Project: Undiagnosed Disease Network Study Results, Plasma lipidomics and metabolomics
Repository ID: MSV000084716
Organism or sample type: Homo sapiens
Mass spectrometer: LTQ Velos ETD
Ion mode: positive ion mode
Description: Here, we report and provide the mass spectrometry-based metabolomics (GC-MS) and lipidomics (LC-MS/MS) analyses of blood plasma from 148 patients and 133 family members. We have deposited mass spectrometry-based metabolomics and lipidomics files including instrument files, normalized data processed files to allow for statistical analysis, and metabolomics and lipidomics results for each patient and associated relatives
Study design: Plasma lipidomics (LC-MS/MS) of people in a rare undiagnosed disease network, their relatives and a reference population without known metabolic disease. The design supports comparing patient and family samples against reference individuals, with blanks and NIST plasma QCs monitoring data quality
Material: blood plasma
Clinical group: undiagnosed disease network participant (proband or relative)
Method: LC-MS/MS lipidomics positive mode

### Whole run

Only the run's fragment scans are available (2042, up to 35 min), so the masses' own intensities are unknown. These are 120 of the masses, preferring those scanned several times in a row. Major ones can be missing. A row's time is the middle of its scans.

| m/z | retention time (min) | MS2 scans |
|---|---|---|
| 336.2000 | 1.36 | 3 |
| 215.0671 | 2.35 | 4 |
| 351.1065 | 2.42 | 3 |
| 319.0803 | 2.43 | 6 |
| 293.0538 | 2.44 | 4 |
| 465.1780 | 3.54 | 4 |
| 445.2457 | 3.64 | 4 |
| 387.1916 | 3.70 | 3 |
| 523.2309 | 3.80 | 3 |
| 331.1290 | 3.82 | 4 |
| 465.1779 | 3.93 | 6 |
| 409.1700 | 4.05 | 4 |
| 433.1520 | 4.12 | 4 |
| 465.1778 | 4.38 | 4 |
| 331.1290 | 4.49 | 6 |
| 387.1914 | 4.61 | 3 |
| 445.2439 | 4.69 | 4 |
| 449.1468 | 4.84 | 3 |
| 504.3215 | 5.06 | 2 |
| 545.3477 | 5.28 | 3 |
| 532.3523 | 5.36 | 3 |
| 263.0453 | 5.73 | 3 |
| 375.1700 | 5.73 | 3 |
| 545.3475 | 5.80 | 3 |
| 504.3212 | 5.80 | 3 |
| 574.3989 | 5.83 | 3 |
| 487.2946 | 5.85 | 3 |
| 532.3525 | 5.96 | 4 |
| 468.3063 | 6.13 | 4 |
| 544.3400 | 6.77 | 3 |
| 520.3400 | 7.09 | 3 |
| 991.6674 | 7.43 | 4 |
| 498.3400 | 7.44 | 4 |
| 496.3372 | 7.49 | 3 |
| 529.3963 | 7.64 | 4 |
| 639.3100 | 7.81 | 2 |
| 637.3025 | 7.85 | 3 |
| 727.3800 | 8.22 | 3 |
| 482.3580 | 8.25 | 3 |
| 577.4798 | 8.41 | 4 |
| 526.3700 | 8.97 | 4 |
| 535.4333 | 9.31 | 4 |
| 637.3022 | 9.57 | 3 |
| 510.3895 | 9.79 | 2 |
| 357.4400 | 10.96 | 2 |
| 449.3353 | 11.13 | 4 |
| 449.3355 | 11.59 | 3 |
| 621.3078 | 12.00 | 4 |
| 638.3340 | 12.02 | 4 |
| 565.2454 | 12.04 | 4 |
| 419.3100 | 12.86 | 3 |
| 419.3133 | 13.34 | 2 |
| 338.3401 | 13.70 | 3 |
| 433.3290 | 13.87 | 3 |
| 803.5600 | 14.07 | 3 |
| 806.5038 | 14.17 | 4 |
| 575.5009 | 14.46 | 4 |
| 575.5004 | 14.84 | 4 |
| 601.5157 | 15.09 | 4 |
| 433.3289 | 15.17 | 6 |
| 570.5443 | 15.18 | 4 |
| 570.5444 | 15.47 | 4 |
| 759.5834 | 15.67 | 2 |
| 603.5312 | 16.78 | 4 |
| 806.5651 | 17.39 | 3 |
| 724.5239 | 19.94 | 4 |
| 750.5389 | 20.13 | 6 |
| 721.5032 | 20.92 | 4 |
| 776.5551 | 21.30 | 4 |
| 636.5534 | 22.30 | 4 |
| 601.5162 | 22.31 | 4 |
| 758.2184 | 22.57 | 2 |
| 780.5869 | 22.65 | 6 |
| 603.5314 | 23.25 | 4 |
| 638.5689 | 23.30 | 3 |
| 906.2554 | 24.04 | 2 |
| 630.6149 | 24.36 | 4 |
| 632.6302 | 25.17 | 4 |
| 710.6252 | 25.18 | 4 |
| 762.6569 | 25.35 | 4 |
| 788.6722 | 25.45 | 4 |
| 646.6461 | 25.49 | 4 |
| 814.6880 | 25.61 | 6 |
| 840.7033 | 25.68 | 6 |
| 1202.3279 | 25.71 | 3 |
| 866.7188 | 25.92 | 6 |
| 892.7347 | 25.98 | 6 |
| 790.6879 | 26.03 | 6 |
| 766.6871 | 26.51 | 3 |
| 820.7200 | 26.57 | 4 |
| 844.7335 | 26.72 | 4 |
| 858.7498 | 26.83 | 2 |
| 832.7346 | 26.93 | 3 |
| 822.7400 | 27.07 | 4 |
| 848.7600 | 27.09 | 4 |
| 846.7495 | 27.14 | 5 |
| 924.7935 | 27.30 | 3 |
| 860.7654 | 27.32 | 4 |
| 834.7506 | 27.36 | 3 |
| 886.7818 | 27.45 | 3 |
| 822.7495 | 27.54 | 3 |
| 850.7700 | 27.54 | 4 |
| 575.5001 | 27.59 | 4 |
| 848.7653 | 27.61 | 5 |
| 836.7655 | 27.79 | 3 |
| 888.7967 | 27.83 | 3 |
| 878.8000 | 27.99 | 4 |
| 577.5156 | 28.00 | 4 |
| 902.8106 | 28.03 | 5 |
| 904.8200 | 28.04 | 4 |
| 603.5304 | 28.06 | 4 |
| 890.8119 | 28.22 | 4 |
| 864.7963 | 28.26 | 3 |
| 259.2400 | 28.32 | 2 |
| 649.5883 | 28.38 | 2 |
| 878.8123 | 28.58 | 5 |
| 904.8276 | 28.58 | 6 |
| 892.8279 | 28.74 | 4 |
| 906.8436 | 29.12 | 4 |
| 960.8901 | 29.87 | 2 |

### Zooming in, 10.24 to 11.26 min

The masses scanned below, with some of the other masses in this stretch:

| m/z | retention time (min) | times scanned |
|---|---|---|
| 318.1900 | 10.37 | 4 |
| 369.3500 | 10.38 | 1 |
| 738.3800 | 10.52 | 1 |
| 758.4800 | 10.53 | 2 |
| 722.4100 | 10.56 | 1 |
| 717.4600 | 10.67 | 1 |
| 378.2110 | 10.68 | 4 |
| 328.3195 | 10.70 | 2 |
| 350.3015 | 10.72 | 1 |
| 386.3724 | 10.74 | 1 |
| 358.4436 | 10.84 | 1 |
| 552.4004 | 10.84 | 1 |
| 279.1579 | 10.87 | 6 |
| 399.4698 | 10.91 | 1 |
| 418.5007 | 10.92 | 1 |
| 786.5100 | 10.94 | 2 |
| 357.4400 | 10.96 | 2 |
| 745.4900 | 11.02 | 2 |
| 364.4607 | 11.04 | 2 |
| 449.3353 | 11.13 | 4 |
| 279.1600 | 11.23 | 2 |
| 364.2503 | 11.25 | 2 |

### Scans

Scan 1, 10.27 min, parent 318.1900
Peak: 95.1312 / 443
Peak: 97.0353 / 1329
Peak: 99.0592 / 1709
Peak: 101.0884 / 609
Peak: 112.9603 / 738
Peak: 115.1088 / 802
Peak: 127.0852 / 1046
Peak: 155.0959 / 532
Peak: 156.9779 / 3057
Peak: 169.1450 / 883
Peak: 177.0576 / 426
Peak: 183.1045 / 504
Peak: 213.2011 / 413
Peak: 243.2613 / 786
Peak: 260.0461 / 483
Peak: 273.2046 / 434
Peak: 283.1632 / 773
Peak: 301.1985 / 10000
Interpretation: Ion formula C15H28NO6+; adduct and structure open. A better scan would help confirm this. Some main peaks are unassigned, so the spectrum may be mixed.

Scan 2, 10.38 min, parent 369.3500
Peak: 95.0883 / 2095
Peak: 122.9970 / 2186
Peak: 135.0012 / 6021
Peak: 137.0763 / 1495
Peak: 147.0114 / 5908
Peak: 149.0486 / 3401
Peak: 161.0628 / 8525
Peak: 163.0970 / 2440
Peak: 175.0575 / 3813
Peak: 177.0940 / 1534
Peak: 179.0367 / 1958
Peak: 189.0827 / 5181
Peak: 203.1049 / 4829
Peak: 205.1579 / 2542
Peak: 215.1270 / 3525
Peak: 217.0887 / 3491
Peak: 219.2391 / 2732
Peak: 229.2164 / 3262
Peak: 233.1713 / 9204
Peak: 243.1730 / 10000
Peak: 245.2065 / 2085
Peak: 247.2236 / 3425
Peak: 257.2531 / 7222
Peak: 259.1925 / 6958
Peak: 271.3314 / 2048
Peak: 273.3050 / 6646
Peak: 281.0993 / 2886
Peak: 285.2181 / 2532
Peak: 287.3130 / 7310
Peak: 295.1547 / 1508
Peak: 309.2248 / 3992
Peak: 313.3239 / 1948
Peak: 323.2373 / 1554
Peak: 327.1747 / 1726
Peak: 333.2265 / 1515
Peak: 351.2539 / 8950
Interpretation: Ion formula C27H45+; adduct and structure open. A better scan would help confirm this. Some main peaks are unassigned, so the spectrum may be mixed.

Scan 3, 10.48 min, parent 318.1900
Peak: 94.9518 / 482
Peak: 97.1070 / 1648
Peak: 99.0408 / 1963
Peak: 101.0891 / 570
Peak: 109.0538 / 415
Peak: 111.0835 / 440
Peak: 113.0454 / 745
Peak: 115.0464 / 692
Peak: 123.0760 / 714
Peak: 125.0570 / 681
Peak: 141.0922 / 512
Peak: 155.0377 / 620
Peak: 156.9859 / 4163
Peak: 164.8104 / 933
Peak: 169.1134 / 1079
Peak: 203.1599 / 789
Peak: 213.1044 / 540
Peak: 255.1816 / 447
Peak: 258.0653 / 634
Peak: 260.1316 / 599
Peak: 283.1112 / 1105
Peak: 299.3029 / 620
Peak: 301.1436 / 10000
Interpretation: Ion formula C15H28NO6+; adduct and structure open. A better scan would help confirm this. Some main peaks are unassigned, so the spectrum may be mixed.

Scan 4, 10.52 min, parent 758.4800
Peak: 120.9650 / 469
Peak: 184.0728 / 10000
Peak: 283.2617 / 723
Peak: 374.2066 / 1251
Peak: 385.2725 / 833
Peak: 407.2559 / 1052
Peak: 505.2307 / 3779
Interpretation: Candidate ion formulas, none certain: C43H68NO10+, score 0.63. If right, neutral C43H67NO10, [M+H]+. Under C43H68NO10+: assigned ions: 407.2559 C27H35O3+, 385.2725 C25H37O3+, 283.2617 C18H35O2+.

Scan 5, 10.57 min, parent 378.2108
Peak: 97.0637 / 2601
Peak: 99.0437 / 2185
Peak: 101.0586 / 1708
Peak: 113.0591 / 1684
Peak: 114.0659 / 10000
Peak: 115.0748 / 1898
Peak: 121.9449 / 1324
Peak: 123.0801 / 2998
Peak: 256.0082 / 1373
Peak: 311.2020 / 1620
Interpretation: Low-mass fragments fit 123.0801 C8H11O+, 115.0748 C6H11O2+, 114.0659 C4H8N3O+, 113.0591 C6H9O2+, 99.0437 C5H7O2+.

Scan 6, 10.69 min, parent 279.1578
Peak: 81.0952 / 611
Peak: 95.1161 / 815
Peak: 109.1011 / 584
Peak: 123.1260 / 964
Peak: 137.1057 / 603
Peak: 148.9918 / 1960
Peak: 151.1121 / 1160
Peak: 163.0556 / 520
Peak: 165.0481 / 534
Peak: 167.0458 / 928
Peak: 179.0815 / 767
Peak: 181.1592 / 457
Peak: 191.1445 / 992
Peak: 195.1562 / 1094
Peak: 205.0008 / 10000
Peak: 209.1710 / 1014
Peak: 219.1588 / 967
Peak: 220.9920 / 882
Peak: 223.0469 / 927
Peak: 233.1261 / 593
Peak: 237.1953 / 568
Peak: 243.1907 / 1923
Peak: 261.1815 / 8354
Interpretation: Ion formula C16H23O4+; adduct and structure open. A better scan would help confirm this. Some main peaks are unassigned, so the spectrum may be mixed.

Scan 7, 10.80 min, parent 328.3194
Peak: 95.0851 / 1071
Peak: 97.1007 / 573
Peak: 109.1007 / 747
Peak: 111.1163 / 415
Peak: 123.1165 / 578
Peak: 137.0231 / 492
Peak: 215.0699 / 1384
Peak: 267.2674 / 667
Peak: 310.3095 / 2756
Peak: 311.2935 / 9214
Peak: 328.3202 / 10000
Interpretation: Likely NAE 18:0, CCCCCCCCCCCCCCCCCC(=O)NCCO or a close isomer (C20H41NO2, [M+H]+). Confidence 0.70.
Assigned peaks:
328.3202: C20H42NO2+ (precursor)
311.2935: C20H39O2+ (loss of NH3)
310.3095: C20H40NO+ (loss of H2O)
267.2674: C18H35O+ (loss of C2H7NO)
123.1165: C9H15+
111.1163: C8H15+
109.1007: C8H13+
97.1007: C7H13+
95.0851: C7H11+

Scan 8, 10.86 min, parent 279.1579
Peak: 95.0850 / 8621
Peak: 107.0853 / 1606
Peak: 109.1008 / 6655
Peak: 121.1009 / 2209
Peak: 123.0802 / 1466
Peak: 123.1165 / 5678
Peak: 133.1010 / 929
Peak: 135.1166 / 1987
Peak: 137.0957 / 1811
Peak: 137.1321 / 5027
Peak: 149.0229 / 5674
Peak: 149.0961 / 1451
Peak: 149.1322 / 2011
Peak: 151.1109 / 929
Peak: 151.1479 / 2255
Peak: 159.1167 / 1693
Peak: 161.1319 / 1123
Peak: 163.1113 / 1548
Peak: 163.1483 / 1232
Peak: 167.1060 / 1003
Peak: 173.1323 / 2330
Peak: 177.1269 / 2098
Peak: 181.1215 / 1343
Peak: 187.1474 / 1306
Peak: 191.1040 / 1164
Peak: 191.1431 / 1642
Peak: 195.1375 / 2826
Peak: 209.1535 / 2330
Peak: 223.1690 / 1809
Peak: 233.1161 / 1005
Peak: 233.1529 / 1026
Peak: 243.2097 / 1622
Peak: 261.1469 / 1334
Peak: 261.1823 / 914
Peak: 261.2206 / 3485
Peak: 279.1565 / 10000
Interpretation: Ion formula C16H23O4+; adduct and structure open. A better scan would help confirm this. Confidence 0.90.
Assigned peaks:
279.1565: C16H23O4+ (precursor)
261.1469: C16H21O3+ (loss of H2O)
233.1529: C15H21O2+ (loss of CH2O2)
233.1161: C14H17O3+ (loss of C2H6O)
223.1690: C14H23O2+ (loss of C2O2)
209.1535: C13H21O2+ (loss of C3H2O2)
195.1375: C12H19O2+ (loss of C4H4O2)
191.1431: C13H19O+ (loss of C3H4O3)
187.1474: C14H19+ (loss of C2H4O4)
181.1215: C11H17O2+ (loss of C5H6O2)
177.1269: C12H17O+
173.1323: C13H17+
167.1060: C10H15O2+
163.1483: C12H19+
163.1113: C11H15O+
161.1319: C12H17+
159.1167: C12H15+
151.1479: C11H19+
151.1109: C10H15O+
149.1322: C11H17+
149.0961: C10H13O+
149.0229: C8H5O3+
137.1321: C10H17+
137.0957: C9H13O+
135.1166: C10H15+
133.1010: C10H13+
123.1165: C9H15+
123.0802: C8H11O+
121.1009: C9H13+
109.1008: C8H13+
107.0853: C8H11+
95.0850: C7H11+

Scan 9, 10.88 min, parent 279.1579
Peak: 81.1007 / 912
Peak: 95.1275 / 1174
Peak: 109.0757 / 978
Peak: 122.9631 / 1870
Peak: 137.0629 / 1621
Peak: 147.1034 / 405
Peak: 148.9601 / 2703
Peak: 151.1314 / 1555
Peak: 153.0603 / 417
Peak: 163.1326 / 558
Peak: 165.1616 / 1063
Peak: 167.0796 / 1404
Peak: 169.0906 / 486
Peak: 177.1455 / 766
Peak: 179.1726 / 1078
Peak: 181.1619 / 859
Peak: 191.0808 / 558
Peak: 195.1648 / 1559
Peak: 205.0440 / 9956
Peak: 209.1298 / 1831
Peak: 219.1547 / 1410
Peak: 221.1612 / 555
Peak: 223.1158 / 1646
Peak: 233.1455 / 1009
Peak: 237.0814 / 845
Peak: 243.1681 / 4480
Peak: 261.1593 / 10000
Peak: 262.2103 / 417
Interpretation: Ion formula C16H23O4+; adduct and structure open. A better scan would help confirm this. Some main peaks are unassigned, so the spectrum may be mixed.

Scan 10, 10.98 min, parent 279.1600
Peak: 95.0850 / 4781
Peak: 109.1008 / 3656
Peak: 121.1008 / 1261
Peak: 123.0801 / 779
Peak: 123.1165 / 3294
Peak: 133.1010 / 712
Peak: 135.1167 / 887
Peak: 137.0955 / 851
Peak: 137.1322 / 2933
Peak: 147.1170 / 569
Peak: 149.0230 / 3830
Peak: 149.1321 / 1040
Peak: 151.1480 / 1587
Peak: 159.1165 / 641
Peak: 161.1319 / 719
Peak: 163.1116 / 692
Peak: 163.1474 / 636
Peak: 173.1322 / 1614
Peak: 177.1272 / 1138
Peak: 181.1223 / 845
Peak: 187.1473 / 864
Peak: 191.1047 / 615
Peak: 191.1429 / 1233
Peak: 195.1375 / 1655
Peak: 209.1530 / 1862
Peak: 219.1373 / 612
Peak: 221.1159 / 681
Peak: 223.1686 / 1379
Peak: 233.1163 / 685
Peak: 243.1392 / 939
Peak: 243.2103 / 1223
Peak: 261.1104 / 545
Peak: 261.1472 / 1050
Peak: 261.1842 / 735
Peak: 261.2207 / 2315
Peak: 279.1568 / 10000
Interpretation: Neutral losses: 2 H2O to 243.1392. Candidate ion formulas, none certain: C13H27O4S+, score 0.64. If right, neutral C13H26O4S, [M+H]+. Under C13H27O4S+: assigned product ions: 209.1530 C13H21O2+, 195.1375 C12H19O2+, 191.1429 C13H19O+, 181.1223 C11H17O2+, 177.1272 C12H17O+, 173.1322 C13H17+, 163.1474 C12H19+, 163.1116 C11H15O+, 161.1319 C12H17+, 159.1165 C12H15+, 151.1480 C11H19+, 149.1321 C11H17+, 147.1170 C11H15+, 137.1322 C10H17+, 137.0955 C9H13O+, 135.1167 C10H15+, 133.1010 C10H13+, 123.1165 C9H15+, 123.0801 C8H11O+, 121.1008 C9H13+, 109.1008 C8H13+, 95.0850 C7H11+.

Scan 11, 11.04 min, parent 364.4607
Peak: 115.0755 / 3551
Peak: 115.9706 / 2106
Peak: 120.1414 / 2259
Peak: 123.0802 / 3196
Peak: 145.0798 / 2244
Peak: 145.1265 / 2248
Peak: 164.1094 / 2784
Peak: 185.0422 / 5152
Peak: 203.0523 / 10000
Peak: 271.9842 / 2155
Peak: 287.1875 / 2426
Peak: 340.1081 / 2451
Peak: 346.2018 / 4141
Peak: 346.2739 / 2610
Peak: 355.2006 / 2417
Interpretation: Low-mass fragments fit 123.0802 C8H11O+, 115.0755 C6H11O2+.

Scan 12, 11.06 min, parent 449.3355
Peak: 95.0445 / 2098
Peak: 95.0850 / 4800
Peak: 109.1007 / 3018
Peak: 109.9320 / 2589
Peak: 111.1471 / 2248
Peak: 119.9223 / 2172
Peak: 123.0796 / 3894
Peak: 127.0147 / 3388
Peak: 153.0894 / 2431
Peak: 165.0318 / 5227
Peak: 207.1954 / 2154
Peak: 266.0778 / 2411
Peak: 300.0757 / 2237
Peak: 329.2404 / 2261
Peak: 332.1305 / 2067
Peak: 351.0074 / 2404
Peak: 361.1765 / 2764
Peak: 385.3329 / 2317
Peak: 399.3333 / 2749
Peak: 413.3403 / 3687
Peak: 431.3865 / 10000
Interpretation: Low-mass fragments fit 109.1007 C8H13+, 95.0850 C7H11+.

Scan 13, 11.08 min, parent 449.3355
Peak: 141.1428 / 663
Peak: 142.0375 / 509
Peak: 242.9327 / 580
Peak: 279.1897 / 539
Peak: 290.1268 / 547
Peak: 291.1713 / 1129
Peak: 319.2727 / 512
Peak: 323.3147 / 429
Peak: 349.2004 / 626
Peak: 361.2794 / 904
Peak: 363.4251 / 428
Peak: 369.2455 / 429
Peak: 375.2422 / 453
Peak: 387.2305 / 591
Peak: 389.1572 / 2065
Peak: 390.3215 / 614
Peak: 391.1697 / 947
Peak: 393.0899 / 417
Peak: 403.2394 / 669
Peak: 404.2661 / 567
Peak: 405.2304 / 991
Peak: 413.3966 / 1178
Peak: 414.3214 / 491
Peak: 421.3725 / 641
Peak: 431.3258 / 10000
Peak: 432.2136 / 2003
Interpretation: Best ion formula, uncertain: C26H45N2O4+. Confidence 0.86.
Assigned peaks:
431.3258: C26H43N2O3+ (loss of H2O)
319.2727: C20H35N2O+

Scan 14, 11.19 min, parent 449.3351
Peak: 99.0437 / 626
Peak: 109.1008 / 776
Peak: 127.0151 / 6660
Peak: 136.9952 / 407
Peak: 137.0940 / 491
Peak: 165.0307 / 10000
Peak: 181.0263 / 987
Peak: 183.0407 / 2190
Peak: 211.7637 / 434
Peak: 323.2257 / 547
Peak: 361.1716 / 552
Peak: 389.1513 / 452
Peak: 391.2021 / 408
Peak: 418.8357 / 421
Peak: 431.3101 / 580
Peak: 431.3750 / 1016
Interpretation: Best ion formula, uncertain: C26H45N2O4+. A better scan would help confirm this.

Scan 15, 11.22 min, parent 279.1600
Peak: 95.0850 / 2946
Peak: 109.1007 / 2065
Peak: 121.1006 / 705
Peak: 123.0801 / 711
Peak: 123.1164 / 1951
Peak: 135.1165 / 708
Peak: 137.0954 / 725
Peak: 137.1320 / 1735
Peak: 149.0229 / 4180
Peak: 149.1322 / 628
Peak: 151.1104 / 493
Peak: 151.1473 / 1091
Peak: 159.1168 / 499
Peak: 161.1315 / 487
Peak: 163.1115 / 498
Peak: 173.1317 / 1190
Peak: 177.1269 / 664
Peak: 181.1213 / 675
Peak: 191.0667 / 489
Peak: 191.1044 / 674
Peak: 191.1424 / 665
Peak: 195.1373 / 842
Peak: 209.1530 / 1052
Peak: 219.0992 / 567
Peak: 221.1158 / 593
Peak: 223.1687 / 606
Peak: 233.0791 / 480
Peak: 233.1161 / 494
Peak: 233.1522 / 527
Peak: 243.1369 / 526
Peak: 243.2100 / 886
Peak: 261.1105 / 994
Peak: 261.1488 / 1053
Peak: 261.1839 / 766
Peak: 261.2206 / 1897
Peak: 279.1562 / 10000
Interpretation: Candidate ion formulas, none certain: C13H27O4S+, score 0.59. If right, neutral C13H26O4S, [M+H]+. Under C13H27O4S+: peaks explained: 209.1530 C13H21O2+, 195.1373 C12H19O2+, 191.1424 C13H19O+, 181.1213 C11H17O2+, 177.1269 C12H17O+, 173.1317 C13H17+, 163.1115 C11H15O+, 161.1315 C12H17+, 159.1168 C12H15+, 151.1473 C11H19+, 151.1104 C10H15O+, 149.1322 C11H17+, 137.1320 C10H17+, 137.0954 C9H13O+, 135.1165 C10H15+, 123.1164 C9H15+, 123.0801 C8H11O+, 121.1006 C9H13+, 109.1007 C8H13+, 95.0850 C7H11+.

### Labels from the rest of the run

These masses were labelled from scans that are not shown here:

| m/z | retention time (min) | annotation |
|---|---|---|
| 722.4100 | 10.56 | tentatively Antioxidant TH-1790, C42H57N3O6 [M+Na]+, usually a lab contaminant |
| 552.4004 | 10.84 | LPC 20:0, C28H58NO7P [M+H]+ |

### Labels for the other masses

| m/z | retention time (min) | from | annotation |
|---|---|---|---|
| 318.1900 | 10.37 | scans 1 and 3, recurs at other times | probably C15H28NO6+ (the spectrum may be mixed) (perhaps background, or a peak's tail) |
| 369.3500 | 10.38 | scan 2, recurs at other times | probably C27H45+ (the spectrum may be mixed) (perhaps background, or a peak's tail) |
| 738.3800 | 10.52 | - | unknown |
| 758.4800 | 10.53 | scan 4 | unknown |
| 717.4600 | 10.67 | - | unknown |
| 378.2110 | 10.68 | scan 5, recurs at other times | unknown (perhaps background, or a peak's tail) |
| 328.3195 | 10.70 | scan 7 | likely NAE 18:0 or an isomer, C20H41NO2 [M+H]+ |
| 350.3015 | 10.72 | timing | probably [M+Na]+ of the molecule that gives 328.3195 (likely NAE 18:0 or an isomer) |
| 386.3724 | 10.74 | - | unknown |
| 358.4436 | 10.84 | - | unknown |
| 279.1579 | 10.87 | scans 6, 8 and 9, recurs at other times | probably C16H23O4+ (the spectrum may be mixed) (perhaps background, or a peak's tail) |
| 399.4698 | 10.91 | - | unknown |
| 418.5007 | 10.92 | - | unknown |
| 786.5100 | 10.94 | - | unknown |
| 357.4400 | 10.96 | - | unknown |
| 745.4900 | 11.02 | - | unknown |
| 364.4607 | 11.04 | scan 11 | unknown |
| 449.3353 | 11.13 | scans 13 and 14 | tentatively C26H45N2O4+ |
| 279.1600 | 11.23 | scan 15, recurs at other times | unknown (perhaps background, or a peak's tail) |
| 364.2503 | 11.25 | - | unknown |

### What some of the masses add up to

- At 10.70 min, 2 masses probably come from one molecule, likely NAE 18:0 or an isomer (C20H41NO2): 328.3195 [M+H]+ and 350.3015 [M+Na]+.